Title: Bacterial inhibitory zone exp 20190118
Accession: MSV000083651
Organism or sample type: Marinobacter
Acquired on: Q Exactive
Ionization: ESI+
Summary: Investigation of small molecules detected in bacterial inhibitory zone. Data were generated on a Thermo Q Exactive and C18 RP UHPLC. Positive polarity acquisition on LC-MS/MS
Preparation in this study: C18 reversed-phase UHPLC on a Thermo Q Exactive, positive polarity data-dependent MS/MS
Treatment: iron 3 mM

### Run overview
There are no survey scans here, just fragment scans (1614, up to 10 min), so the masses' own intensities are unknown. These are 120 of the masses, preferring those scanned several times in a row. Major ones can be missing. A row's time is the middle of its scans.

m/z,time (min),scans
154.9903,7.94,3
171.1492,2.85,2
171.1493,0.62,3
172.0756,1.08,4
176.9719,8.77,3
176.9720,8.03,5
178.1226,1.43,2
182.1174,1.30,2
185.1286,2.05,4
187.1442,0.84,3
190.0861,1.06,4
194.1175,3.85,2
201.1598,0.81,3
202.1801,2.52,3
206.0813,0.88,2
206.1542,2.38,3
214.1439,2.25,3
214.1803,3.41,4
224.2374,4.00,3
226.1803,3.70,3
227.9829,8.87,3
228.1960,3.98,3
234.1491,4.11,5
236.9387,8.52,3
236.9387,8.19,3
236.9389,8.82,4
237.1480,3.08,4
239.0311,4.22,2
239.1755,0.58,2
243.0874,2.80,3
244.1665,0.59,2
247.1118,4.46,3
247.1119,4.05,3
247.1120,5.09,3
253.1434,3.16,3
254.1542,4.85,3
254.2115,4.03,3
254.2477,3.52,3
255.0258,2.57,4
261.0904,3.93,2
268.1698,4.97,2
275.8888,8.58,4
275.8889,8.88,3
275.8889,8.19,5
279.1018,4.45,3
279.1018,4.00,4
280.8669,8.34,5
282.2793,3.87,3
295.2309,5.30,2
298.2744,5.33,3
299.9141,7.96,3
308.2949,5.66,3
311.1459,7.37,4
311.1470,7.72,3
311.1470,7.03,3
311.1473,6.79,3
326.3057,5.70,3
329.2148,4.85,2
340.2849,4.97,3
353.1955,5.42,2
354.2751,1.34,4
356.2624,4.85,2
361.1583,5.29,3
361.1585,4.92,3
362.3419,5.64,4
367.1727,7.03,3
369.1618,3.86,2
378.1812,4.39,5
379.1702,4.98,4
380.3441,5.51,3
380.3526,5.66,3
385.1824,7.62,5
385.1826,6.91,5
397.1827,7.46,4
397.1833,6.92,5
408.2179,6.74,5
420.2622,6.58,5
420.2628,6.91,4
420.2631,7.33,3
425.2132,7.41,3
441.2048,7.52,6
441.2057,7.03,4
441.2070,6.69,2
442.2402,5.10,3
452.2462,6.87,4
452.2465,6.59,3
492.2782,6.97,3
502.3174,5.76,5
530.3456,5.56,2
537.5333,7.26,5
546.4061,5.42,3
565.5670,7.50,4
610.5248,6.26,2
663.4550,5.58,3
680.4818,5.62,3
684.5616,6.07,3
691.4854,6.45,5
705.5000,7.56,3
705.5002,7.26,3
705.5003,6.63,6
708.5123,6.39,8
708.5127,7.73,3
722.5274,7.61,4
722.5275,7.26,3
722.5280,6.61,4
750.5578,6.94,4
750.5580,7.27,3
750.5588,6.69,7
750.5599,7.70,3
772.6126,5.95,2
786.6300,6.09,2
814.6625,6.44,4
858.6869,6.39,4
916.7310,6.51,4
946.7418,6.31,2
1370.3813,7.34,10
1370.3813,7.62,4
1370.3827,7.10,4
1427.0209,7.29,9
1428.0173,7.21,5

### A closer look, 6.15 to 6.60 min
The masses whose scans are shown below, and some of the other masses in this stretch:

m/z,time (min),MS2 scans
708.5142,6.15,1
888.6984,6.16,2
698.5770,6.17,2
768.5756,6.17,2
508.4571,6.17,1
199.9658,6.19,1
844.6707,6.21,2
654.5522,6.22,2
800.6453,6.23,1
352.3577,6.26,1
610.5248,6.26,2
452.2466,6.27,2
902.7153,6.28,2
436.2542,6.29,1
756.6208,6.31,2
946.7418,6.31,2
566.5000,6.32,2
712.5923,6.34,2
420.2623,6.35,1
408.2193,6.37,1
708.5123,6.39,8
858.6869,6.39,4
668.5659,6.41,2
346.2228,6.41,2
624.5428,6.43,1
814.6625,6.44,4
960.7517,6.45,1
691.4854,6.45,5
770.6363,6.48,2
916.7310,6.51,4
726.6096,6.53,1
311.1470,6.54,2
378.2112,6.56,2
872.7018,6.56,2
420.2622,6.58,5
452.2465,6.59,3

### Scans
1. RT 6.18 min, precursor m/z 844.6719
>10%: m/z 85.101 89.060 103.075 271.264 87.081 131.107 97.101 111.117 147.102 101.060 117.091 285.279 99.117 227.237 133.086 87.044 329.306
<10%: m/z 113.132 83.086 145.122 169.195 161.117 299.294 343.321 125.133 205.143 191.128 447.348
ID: C44H94NO13+; most likely C44H90O13 as [M+NH4]+. No structure assigned. Likely class: Organooxygen compounds.
Annotated peaks: m/z 83.086 C6H11+; m/z 85.101 C6H13+; m/z 87.044 C4H7O2+; m/z 87.081 C5H11O+; m/z 97.101 C7H13+; m/z 99.117 C7H15+; m/z 101.060 C5H9O2+; m/z 103.075 C5H11O2+; m/z 111.117 C8H15+; m/z 113.132 C8H17+; m/z 117.091 C6H13O2+; m/z 125.133 C9H17+; m/z 131.107 C7H15O2+; m/z 145.122 C8H17O2+; m/z 147.102 C7H15O3+; m/z 161.117 C8H17O3+; m/z 169.195 C12H25+; m/z 191.128 C9H19O4+; m/z 205.143 C10H21O4+; m/z 227.237 C15H31O+; m/z 271.264 C17H35O2+; m/z 285.279 C18H37O2+; m/z 299.294 C19H39O2+; m/z 329.306 C20H41O3+; m/z 343.321 C21H43O3+; m/z 447.348 C28H47O4+

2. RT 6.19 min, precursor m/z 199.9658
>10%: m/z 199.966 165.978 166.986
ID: C7H6NS3+; most likely C7H5NS3 as [M+H]+. No structure assigned.
Ranked candidates for C7H5NS3 [M+H]+: 2-(disulfanyl)-1,3-benzothiazole, SSc1nc2ccccc2s1 (0.31); other (0.69)
Annotated peaks: m/z 165.978 C7H4NS2+ (loss of H2S); m/z 166.986 C7H5NS2+•; m/z 199.966 C7H6NS3+ (precursor)

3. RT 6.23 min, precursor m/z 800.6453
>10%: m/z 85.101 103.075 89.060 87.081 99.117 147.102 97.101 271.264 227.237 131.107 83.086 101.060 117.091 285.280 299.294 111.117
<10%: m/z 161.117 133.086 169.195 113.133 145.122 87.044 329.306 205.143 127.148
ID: C42H90NO12+; most likely C42H86O12 as [M+NH4]+. No structure assigned. Likely class: Organooxygen compounds.
Annotated peaks: m/z 83.086 C6H11+; m/z 85.101 C6H13+; m/z 87.044 C4H7O2+; m/z 87.081 C5H11O+; m/z 97.101 C7H13+; m/z 99.117 C7H15+; m/z 101.060 C5H9O2+; m/z 103.075 C5H11O2+; m/z 111.117 C8H15+; m/z 113.133 C8H17+; m/z 117.091 C6H13O2+; m/z 127.148 C9H19+; m/z 131.107 C7H15O2+; m/z 145.122 C8H17O2+; m/z 147.102 C7H15O3+; m/z 161.117 C8H17O3+; m/z 169.195 C12H25+; m/z 205.143 C10H21O4+; m/z 227.237 C15H31O+; m/z 271.264 C17H35O2+; m/z 285.280 C18H37O2+; m/z 299.294 C19H39O2+; m/z 329.306 C20H41O3+

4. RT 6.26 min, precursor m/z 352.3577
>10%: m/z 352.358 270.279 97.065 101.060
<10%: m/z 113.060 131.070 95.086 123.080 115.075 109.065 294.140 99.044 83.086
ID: Tentative composition C23H46NO+.
Annotated peaks: m/z 83.086 C6H11+; m/z 95.086 C7H11+; m/z 97.065 C6H9O+; m/z 109.065 C7H9O+; m/z 270.279 C17H36NO+ (loss of C6H10); m/z 352.358 C23H46NO+ (precursor)

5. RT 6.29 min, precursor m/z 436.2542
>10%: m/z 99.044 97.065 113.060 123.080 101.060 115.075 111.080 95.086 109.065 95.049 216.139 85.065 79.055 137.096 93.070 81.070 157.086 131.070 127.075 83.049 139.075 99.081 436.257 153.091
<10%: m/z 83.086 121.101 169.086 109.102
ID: C20H38NO9+; most likely C20H34O9 as [M+NH4]+. No structure assigned.
Annotated peaks: m/z 79.055 C6H7+; m/z 81.070 C6H9+; m/z 83.049 C5H7O+; m/z 83.086 C6H11+; m/z 85.065 C5H9O+; m/z 93.070 C7H9+; m/z 95.049 C6H7O+; m/z 95.086 C7H11+; m/z 97.065 C6H9O+; m/z 99.044 C5H7O2+; m/z 99.081 C6H11O+; m/z 101.060 C5H9O2+; m/z 109.065 C7H9O+; m/z 109.102 C8H13+; m/z 111.080 C7H11O+; m/z 113.060 C6H9O2+; m/z 115.075 C6H11O2+; m/z 121.101 C9H13+; m/z 127.075 C7H11O2+; m/z 131.070 C6H11O3+; m/z 137.096 C9H13O+; m/z 139.075 C8H11O2+; m/z 153.091 C9H13O2+; m/z 157.086 C8H13O3+; m/z 169.086 C9H13O3+; m/z 216.139 C14H18NO+; m/z 436.257 C20H38NO9+ (precursor)

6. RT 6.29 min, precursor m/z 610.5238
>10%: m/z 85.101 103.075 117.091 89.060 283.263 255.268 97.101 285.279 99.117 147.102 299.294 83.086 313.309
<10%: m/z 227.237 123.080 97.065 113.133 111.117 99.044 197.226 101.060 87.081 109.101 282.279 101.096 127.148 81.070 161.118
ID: [M+NH4]+ of C33H68O8; a weak lead is CCCCCCCCCCCCCCOCC(C)OCC(C)OCC(C)OCC(C)OCC(C)OCCOCCO or something close to it. Likely class: Organooxygen compounds.
Ranked candidates for C33H68O8 [M+NH4]+: CCCCCCCCCCCCCCOCC(C)OCC(C)OCC(C)OCC(C)OCC(C)OCCOCCO (0.18); other (0.82)
Annotated peaks: m/z 81.070 C6H9+; m/z 83.086 C6H11+; m/z 85.101 C6H13+; m/z 87.081 C5H11O+; m/z 97.065 C6H9O+; m/z 97.101 C7H13+; m/z 99.044 C5H7O2+; m/z 99.117 C7H15+; m/z 101.060 C5H9O2+; m/z 101.096 C6H13O+; m/z 103.075 C5H11O2+; m/z 109.101 C8H13+; m/z 111.117 C8H15+; m/z 113.133 C8H17+; m/z 117.091 C6H13O2+; m/z 127.148 C9H19+; m/z 147.102 C7H15O3+; m/z 161.118 C8H17O3+; m/z 197.226 C14H29+; m/z 227.237 C15H31O+; m/z 255.268 C17H35O+; m/z 282.279 C18H36NO+; m/z 283.263 C18H35O2+; m/z 285.279 C18H37O2+; m/z 299.294 C19H39O2+

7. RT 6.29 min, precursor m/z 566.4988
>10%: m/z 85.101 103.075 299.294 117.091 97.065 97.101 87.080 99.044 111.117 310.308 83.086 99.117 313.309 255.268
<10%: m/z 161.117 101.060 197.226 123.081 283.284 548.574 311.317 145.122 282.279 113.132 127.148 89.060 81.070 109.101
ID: C31H68NO7+; most likely C31H64O7 as [M+NH4]+. No structure assigned. Likely class: Organooxygen compounds.
Annotated peaks: m/z 81.070 C6H9+; m/z 83.086 C6H11+; m/z 85.101 C6H13+; m/z 87.080 C5H11O+; m/z 97.065 C6H9O+; m/z 97.101 C7H13+; m/z 99.044 C5H7O2+; m/z 99.117 C7H15+; m/z 101.060 C5H9O2+; m/z 103.075 C5H11O2+; m/z 109.101 C8H13+; m/z 111.117 C8H15+; m/z 113.132 C8H17+; m/z 117.091 C6H13O2+; m/z 127.148 C9H19+; m/z 145.122 C8H17O2+; m/z 161.117 C8H17O3+; m/z 197.226 C14H29+; m/z 255.268 C17H35O+; m/z 282.279 C18H36NO+; m/z 299.294 C19H39O2+

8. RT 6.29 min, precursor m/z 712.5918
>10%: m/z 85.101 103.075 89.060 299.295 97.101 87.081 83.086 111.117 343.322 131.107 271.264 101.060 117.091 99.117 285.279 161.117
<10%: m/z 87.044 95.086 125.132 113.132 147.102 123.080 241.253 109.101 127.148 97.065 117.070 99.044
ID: Tentative composition C38H82NO10+.
Ranked candidates for C38H78O10 [M+NH4]+: CCCCCCCCCCCCCCOCC(C)OCC(C)OCC(C)OCC(C)OCC(C)OCC(C)OCCOCCOCCO (0.17); other (0.83)
Annotated peaks: m/z 83.086 C6H11+; m/z 85.101 C6H13+; m/z 87.044 C4H7O2+; m/z 87.081 C5H11O+; m/z 95.086 C7H11+; m/z 97.065 C6H9O+; m/z 97.101 C7H13+; m/z 99.044 C5H7O2+; m/z 99.117 C7H15+; m/z 101.060 C5H9O2+; m/z 103.075 C5H11O2+; m/z 109.101 C8H13+; m/z 111.117 C8H15+; m/z 113.132 C8H17+; m/z 117.070 C9H9+; m/z 117.091 C6H13O2+; m/z 125.132 C9H17+; m/z 127.148 C9H19+; m/z 131.107 C7H15O2+; m/z 147.102 C7H15O3+; m/z 161.117 C8H17O3+; m/z 241.253 C16H33O+; m/z 271.264 C17H35O2+; m/z 285.279 C18H37O2+; m/z 299.295 C19H39O2+

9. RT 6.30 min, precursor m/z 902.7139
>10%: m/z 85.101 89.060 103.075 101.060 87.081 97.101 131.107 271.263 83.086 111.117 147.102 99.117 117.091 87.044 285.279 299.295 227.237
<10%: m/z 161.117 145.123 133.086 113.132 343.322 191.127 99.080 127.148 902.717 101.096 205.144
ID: Fragments with one fitting formula: 161.117 C8H17O3+, 147.102 C7H15O3+, 145.123 C8H17O2+, 133.086 C6H13O3+, 131.107 C7H15O2+, 127.148 C9H19+, 117.091 C6H13O2+, 113.132 C8H17+, 111.117 C8H15+, 103.075 C5H11O2+, 101.096 C6H13O+, 101.060 C5H9O2+, 99.117 C7H15+, 99.080 C6H11O+, 97.101 C7H13+, 89.060 C4H9O2+, 87.081 C5H11O+, 87.044 C4H7O2+, 85.101 C6H13+, 83.086 C6H11+. Possible markers: 89.060 (polyethylene glycol unit).

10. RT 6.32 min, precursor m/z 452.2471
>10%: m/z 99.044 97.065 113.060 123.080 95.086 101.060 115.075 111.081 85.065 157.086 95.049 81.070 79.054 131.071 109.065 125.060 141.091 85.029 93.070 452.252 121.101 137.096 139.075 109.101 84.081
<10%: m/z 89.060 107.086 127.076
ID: C20H38NO10+; most likely C20H34O10 as [M+NH4]+. No structure assigned.
Annotated peaks: m/z 79.054 C6H7+; m/z 81.070 C6H9+; m/z 85.029 C4H5O2+; m/z 85.065 C5H9O+; m/z 89.060 C4H9O2+; m/z 93.070 C7H9+; m/z 95.049 C6H7O+; m/z 95.086 C7H11+; m/z 97.065 C6H9O+; m/z 99.044 C5H7O2+; m/z 101.060 C5H9O2+; m/z 107.086 C8H11+; m/z 109.065 C7H9O+; m/z 109.101 C8H13+; m/z 111.081 C7H11O+; m/z 113.060 C6H9O2+; m/z 115.075 C6H11O2+; m/z 121.101 C9H13+; m/z 125.060 C7H9O2+; m/z 127.076 C7H11O2+; m/z 131.071 C6H11O3+; m/z 137.096 C9H13O+; m/z 139.075 C8H11O2+; m/z 141.091 C8H13O2+; m/z 157.086 C8H13O3+; m/z 452.252 C20H38NO10+ (precursor)

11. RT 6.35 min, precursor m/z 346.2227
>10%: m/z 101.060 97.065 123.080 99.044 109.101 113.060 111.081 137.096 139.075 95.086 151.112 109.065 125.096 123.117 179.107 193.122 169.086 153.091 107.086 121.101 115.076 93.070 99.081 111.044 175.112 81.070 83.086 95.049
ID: C17H32NO6+; most likely C17H28O6 as [M+NH4]+. No structure assigned.
Annotated peaks: m/z 81.070 C6H9+; m/z 83.086 C6H11+; m/z 93.070 C7H9+; m/z 95.049 C6H7O+; m/z 95.086 C7H11+; m/z 97.065 C6H9O+; m/z 99.044 C5H7O2+; m/z 99.081 C6H11O+; m/z 101.060 C5H9O2+; m/z 107.086 C8H11+; m/z 109.065 C7H9O+; m/z 109.101 C8H13+; m/z 111.044 C6H7O2+; m/z 111.081 C7H11O+; m/z 113.060 C6H9O2+; m/z 115.076 C6H11O2+; m/z 121.101 C9H13+; m/z 123.117 C9H15+; m/z 125.096 C8H13O+; m/z 137.096 C9H13O+; m/z 139.075 C8H11O2+; m/z 151.112 C10H15O+ (loss of C7H17NO5); m/z 153.091 C9H13O2+ (loss of C8H19NO4); m/z 169.086 C9H13O3+ (loss of C8H19NO3); m/z 175.112 C12H15O+; m/z 179.107 C11H15O2+

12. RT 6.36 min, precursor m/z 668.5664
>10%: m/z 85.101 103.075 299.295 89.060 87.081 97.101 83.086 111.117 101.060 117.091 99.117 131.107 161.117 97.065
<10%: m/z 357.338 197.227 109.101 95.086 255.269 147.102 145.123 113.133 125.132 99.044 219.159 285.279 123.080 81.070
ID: C36H78NO9+; most likely C36H74O9 as [M+NH4]+. No structure assigned.
Ranked candidates for C36H74O9 [M+NH4]+: CCCCCCCCCCCCCCOCC(C)OCC(C)OCC(C)OCC(C)OCC(C)OCC(C)OCCOCCO (0.27); CCCCCCCCCCCCCCCOCC(C)OCC(C)OCC(C)OCC(C)OCC(C)OCCOCCOCCO (0.05); other (0.68)
Annotated peaks: m/z 81.070 C6H9+; m/z 83.086 C6H11+; m/z 85.101 C6H13+; m/z 87.081 C5H11O+; m/z 95.086 C7H11+; m/z 97.065 C6H9O+; m/z 97.101 C7H13+; m/z 99.044 C5H7O2+; m/z 99.117 C7H15+; m/z 101.060 C5H9O2+; m/z 103.075 C5H11O2+; m/z 109.101 C8H13+; m/z 111.117 C8H15+; m/z 113.133 C8H17+; m/z 117.091 C6H13O2+; m/z 125.132 C9H17+; m/z 131.107 C7H15O2+; m/z 145.123 C8H17O2+; m/z 147.102 C7H15O3+; m/z 161.117 C8H17O3+; m/z 197.227 C14H29+; m/z 219.159 C11H23O4+; m/z 255.269 C17H35O+; m/z 285.279 C18H37O2+; m/z 299.295 C19H39O2+

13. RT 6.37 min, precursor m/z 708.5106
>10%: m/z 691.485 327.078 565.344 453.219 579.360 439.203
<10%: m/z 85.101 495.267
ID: Tentative composition C44H71NO4P+.
Annotated peaks: m/z 85.101 C6H13+; m/z 327.078 C18H16O4P+; m/z 439.203 C26H32O4P+; m/z 453.219 C27H34O4P+; m/z 495.267 C30H40O4P+; m/z 565.344 C35H50O4P+ (loss of C9H21N); m/z 579.360 C36H52O4P+ (loss of C8H19N); m/z 691.485 C44H68O4P+ (loss of NH3)

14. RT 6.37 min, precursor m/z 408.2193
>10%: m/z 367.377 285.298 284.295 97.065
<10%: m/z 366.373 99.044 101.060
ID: Fragments with one fitting formula: 99.044 C5H7O2+, 97.065 C6H9O+.

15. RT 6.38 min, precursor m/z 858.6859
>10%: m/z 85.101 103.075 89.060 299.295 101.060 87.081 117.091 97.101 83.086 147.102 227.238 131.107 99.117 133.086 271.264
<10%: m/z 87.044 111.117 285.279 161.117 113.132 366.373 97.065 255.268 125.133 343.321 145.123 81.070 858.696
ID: C45H96NO13+; most likely C45H92O13 as [M+NH4]+. No structure assigned.
Annotated peaks: m/z 81.070 C6H9+; m/z 83.086 C6H11+; m/z 85.101 C6H13+; m/z 87.044 C4H7O2+; m/z 87.081 C5H11O+; m/z 97.065 C6H9O+; m/z 97.101 C7H13+; m/z 99.117 C7H15+; m/z 101.060 C5H9O2+; m/z 103.075 C5H11O2+; m/z 111.117 C8H15+; m/z 113.132 C8H17+; m/z 117.091 C6H13O2+; m/z 125.133 C9H17+; m/z 131.107 C7H15O2+; m/z 145.123 C8H17O2+; m/z 147.102 C7H15O3+; m/z 161.117 C8H17O3+; m/z 227.238 C15H31O+; m/z 255.268 C17H35O+; m/z 271.264 C17H35O2+; m/z 285.279 C18H37O2+; m/z 299.295 C19H39O2+; m/z 343.321 C21H43O3+; m/z 366.373 C24H48NO+; m/z 858.696 C45H96NO13+ (precursor)

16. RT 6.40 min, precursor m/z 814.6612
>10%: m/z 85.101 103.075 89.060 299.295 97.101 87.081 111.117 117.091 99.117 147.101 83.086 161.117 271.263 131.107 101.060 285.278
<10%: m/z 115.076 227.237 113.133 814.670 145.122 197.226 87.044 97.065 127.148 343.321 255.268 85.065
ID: C43H92NO12+; most likely C43H88O12 as [M+NH4]+. No structure assigned. Likely class: Organooxygen compounds.
Annotated peaks: m/z 83.086 C6H11+; m/z 85.065 C5H9O+; m/z 85.101 C6H13+; m/z 87.044 C4H7O2+; m/z 87.081 C5H11O+; m/z 97.065 C6H9O+; m/z 97.101 C7H13+; m/z 99.117 C7H15+; m/z 101.060 C5H9O2+; m/z 103.075 C5H11O2+; m/z 111.117 C8H15+; m/z 113.133 C8H17+; m/z 115.076 C6H11O2+; m/z 117.091 C6H13O2+; m/z 127.148 C9H19+; m/z 131.107 C7H15O2+; m/z 145.122 C8H17O2+; m/z 147.101 C7H15O3+; m/z 161.117 C8H17O3+; m/z 197.226 C14H29+; m/z 227.237 C15H31O+; m/z 255.268 C17H35O+; m/z 271.263 C17H35O2+; m/z 299.295 C19H39O2+; m/z 343.321 C21H43O3+; m/z 814.670 C43H92NO12+ (precursor)

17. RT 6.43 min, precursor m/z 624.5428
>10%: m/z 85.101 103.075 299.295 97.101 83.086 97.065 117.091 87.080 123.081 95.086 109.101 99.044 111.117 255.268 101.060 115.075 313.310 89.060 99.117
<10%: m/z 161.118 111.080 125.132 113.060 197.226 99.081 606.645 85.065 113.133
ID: [M+NH4]+ of C34H70O8; a weak lead is CCCCCCCCCCCCCCCOCC(C)OCC(C)OCC(C)OCC(C)OCC(C)OCCOCCO or something close to it. Likely class: Organooxygen compounds.
Annotated peaks: m/z 83.086 C6H11+; m/z 85.065 C5H9O+; m/z 85.101 C6H13+; m/z 87.080 C5H11O+; m/z 95.086 C7H11+; m/z 97.065 C6H9O+; m/z 97.101 C7H13+; m/z 99.044 C5H7O2+; m/z 99.081 C6H11O+; m/z 99.117 C7H15+; m/z 101.060 C5H9O2+; m/z 103.075 C5H11O2+; m/z 109.101 C8H13+; m/z 111.080 C7H11O+; m/z 111.117 C8H15+; m/z 113.060 C6H9O2+; m/z 113.133 C8H17+; m/z 115.075 C6H11O2+; m/z 117.091 C6H13O2+; m/z 125.132 C9H17+; m/z 161.118 C8H17O3+; m/z 197.226 C14H29+; m/z 255.268 C17H35O+; m/z 299.295 C19H39O2+; m/z 313.310 C20H41O2+

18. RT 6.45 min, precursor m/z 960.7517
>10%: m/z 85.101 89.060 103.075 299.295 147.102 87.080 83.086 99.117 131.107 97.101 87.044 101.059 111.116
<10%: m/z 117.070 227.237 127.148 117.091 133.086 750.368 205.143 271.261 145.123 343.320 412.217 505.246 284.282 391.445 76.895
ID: Fragments with one fitting formula: 147.102 C7H15O3+, 145.123 C8H17O2+, 133.086 C6H13O3+, 131.107 C7H15O2+, 127.148 C9H19+, 117.091 C6H13O2+, 117.070 C9H9+, 103.075 C5H11O2+, 101.059 C5H9O2+, 99.117 C7H15+, 97.101 C7H13+, 89.060 C4H9O2+, 87.080 C5H11O+, 87.044 C4H7O2+, 85.101 C6H13+, 83.086 C6H11+. Possible markers: 89.060 (polyethylene glycol unit).

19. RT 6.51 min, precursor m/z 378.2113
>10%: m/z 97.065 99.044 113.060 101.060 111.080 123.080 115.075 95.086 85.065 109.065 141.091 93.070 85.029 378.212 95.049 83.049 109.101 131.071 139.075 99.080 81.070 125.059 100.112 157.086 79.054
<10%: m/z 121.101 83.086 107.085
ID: The ion is C17H32NO8+.
Ranked candidates for C17H28O8 [M+NH4]+: C(OCC(COCC1CO1)(COCC1CO1)COCC1CO1)C1CO1 (0.25); other (0.75)
Annotated peaks: m/z 79.054 C6H7+; m/z 81.070 C6H9+; m/z 83.049 C5H7O+; m/z 83.086 C6H11+; m/z 85.029 C4H5O2+; m/z 85.065 C5H9O+; m/z 93.070 C7H9+; m/z 95.049 C6H7O+; m/z 95.086 C7H11+; m/z 97.065 C6H9O+; m/z 99.044 C5H7O2+; m/z 99.080 C6H11O+; m/z 101.060 C5H9O2+; m/z 107.085 C8H11+; m/z 109.065 C7H9O+; m/z 109.101 C8H13+; m/z 111.080 C7H11O+; m/z 113.060 C6H9O2+; m/z 115.075 C6H11O2+; m/z 121.101 C9H13+; m/z 125.059 C7H9O2+; m/z 131.071 C6H11O3+; m/z 139.075 C8H11O2+; m/z 141.091 C8H13O2+; m/z 157.086 C8H13O3+; m/z 378.212 C17H32NO8+ (precursor)

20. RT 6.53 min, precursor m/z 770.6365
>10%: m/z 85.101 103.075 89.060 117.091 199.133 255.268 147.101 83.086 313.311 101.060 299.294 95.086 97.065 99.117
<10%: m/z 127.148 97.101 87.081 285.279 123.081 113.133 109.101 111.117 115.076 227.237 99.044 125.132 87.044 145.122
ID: C41H88NO11+; most likely C41H84O11 as [M+NH4]+. No structure assigned. Likely class: Organooxygen compounds.
Annotated peaks: m/z 83.086 C6H11+; m/z 85.101 C6H13+; m/z 87.044 C4H7O2+; m/z 87.081 C5H11O+; m/z 95.086 C7H11+; m/z 97.065 C6H9O+; m/z 97.101 C7H13+; m/z 99.044 C5H7O2+; m/z 99.117 C7H15+; m/z 101.060 C5H9O2+; m/z 103.075 C5H11O2+; m/z 109.101 C8H13+; m/z 111.117 C8H15+; m/z 113.133 C8H17+; m/z 115.076 C6H11O2+; m/z 117.091 C6H13O2+; m/z 125.132 C9H17+; m/z 127.148 C9H19+; m/z 145.122 C8H17O2+; m/z 147.101 C7H15O3+; m/z 199.133 C11H19O3+; m/z 227.237 C15H31O+; m/z 255.268 C17H35O+; m/z 285.279 C18H37O2+; m/z 299.294 C19H39O2+; m/z 313.311 C20H41O2+

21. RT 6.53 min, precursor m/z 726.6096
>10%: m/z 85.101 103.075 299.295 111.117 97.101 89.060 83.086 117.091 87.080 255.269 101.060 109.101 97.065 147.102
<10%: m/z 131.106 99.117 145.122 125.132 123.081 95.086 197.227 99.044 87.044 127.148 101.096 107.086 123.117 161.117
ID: C39H84NO10+; most likely C39H80O10 as [M+NH4]+. No structure assigned. Likely class: Organooxygen compounds.
Ranked candidates for C39H80O10 [M+NH4]+: CCCCCCCCCCCCCCOCC(C)OCC(C)OCC(C)OCC(C)OCC(C)OCC(C)OCC(C)OCCOCCO (in silico) (0.05); CCCCCCCCCCCCCCCOCC(C)OCC(C)OCC(C)OCC(C)OCC(C)OCC(C)OCCOCCOCCO (0.05); other (0.90)
Annotated peaks: m/z 83.086 C6H11+; m/z 85.101 C6H13+; m/z 87.044 C4H7O2+; m/z 87.080 C5H11O+; m/z 95.086 C7H11+; m/z 97.065 C6H9O+; m/z 97.101 C7H13+; m/z 99.044 C5H7O2+; m/z 99.117 C7H15+; m/z 101.060 C5H9O2+; m/z 101.096 C6H13O+; m/z 103.075 C5H11O2+; m/z 107.086 C8H11+; m/z 109.101 C8H13+; m/z 111.117 C8H15+; m/z 117.091 C6H13O2+; m/z 123.117 C9H15+; m/z 125.132 C9H17+; m/z 127.148 C9H19+; m/z 131.106 C7H15O2+; m/z 145.122 C8H17O2+; m/z 147.102 C7H15O3+; m/z 161.117 C8H17O3+; m/z 197.227 C14H29+; m/z 255.269 C17H35O+; m/z 299.295 C19H39O2+

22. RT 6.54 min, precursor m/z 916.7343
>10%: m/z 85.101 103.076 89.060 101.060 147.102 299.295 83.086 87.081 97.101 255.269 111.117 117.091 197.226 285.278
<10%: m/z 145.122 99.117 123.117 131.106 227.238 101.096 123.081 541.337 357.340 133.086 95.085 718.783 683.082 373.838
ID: Fragments with one fitting formula: 147.102 C7H15O3+, 145.122 C8H17O2+, 133.086 C6H13O3+, 131.106 C7H15O2+, 123.117 C9H15+, 117.091 C6H13O2+, 111.117 C8H15+, 103.076 C5H11O2+, 101.096 C6H13O+, 101.060 C5H9O2+, 99.117 C7H15+, 97.101 C7H13+, 95.085 C7H11+, 89.060 C4H9O2+, 87.081 C5H11O+, 85.101 C6H13+, 83.086 C6H11+. Possible markers: 89.060 (polyethylene glycol unit).

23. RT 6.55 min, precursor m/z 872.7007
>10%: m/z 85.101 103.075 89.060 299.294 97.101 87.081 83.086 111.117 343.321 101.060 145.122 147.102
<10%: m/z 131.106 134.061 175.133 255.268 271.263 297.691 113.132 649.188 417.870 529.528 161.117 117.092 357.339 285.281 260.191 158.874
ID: C46H98NO13+; most likely C46H94O13 as [M+NH4]+. No structure assigned.
Annotated peaks: m/z 83.086 C6H11+; m/z 85.101 C6H13+; m/z 87.081 C5H11O+; m/z 97.101 C7H13+; m/z 101.060 C5H9O2+; m/z 103.075 C5H11O2+; m/z 111.117 C8H15+; m/z 113.132 C8H17+; m/z 117.092 C6H13O2+; m/z 131.106 C7H15O2+; m/z 145.122 C8H17O2+; m/z 147.102 C7H15O3+; m/z 161.117 C8H17O3+; m/z 175.133 C9H19O3+; m/z 255.268 C17H35O+; m/z 271.263 C17H35O2+; m/z 299.294 C19H39O2+; m/z 343.321 C21H43O3+

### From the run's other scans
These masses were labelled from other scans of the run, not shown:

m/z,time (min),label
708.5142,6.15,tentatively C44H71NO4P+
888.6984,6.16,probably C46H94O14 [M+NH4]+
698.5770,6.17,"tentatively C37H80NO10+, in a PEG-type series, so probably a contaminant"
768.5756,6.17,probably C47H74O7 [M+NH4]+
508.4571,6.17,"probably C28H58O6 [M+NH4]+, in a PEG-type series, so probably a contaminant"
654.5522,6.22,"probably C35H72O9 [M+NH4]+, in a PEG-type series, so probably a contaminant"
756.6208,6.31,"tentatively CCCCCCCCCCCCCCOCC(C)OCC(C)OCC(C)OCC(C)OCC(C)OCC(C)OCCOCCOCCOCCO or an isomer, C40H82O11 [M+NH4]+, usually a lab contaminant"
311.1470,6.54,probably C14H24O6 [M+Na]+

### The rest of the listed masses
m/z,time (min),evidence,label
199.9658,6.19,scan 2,probably C7H5NS3 [M+H]+
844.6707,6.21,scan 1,probably C44H90O13 [M+NH4]+
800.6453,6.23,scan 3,probably C42H86O12 [M+NH4]+
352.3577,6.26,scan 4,tentatively C23H46NO+
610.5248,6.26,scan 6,"tentatively CCCCCCCCCCCCCCOCC(C)OCC(C)OCC(C)OCC(C)OCC(C)OCCOCCO or an isomer, C33H68O8 [M+NH4]+, usually a lab contaminant"
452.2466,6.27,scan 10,probably C20H34O10 [M+NH4]+
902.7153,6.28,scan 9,unknown
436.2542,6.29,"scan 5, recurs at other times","probably C20H34O9 [M+NH4]+ (perhaps background, or a peak's tail)"
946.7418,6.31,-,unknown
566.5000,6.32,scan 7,"probably C31H64O7 [M+NH4]+, in a PEG-type series, so probably a contaminant"
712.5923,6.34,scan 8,tentatively C38H82NO10+
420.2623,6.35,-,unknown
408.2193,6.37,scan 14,unknown
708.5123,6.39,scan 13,tentatively C44H71NO4P+
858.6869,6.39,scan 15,probably C45H92O13 [M+NH4]+
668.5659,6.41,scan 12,probably C36H74O9 [M+NH4]+
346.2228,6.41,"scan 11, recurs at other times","probably C17H28O6 [M+NH4]+ (perhaps background, or a peak's tail)"
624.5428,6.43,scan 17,"tentatively CCCCCCCCCCCCCCCOCC(C)OCC(C)OCC(C)OCC(C)OCC(C)OCCOCCO or an isomer, C34H70O8 [M+NH4]+, usually a lab contaminant"
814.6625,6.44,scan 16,probably C43H88O12 [M+NH4]+
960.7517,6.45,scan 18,unknown
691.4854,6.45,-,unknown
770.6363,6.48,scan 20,probably C41H84O11 [M+NH4]+
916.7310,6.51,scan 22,unknown
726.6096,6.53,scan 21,probably C39H80O10 [M+NH4]+
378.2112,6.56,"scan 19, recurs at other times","C17H32NO8+ (perhaps background, or a peak's tail)"
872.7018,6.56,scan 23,probably C46H94O13 [M+NH4]+
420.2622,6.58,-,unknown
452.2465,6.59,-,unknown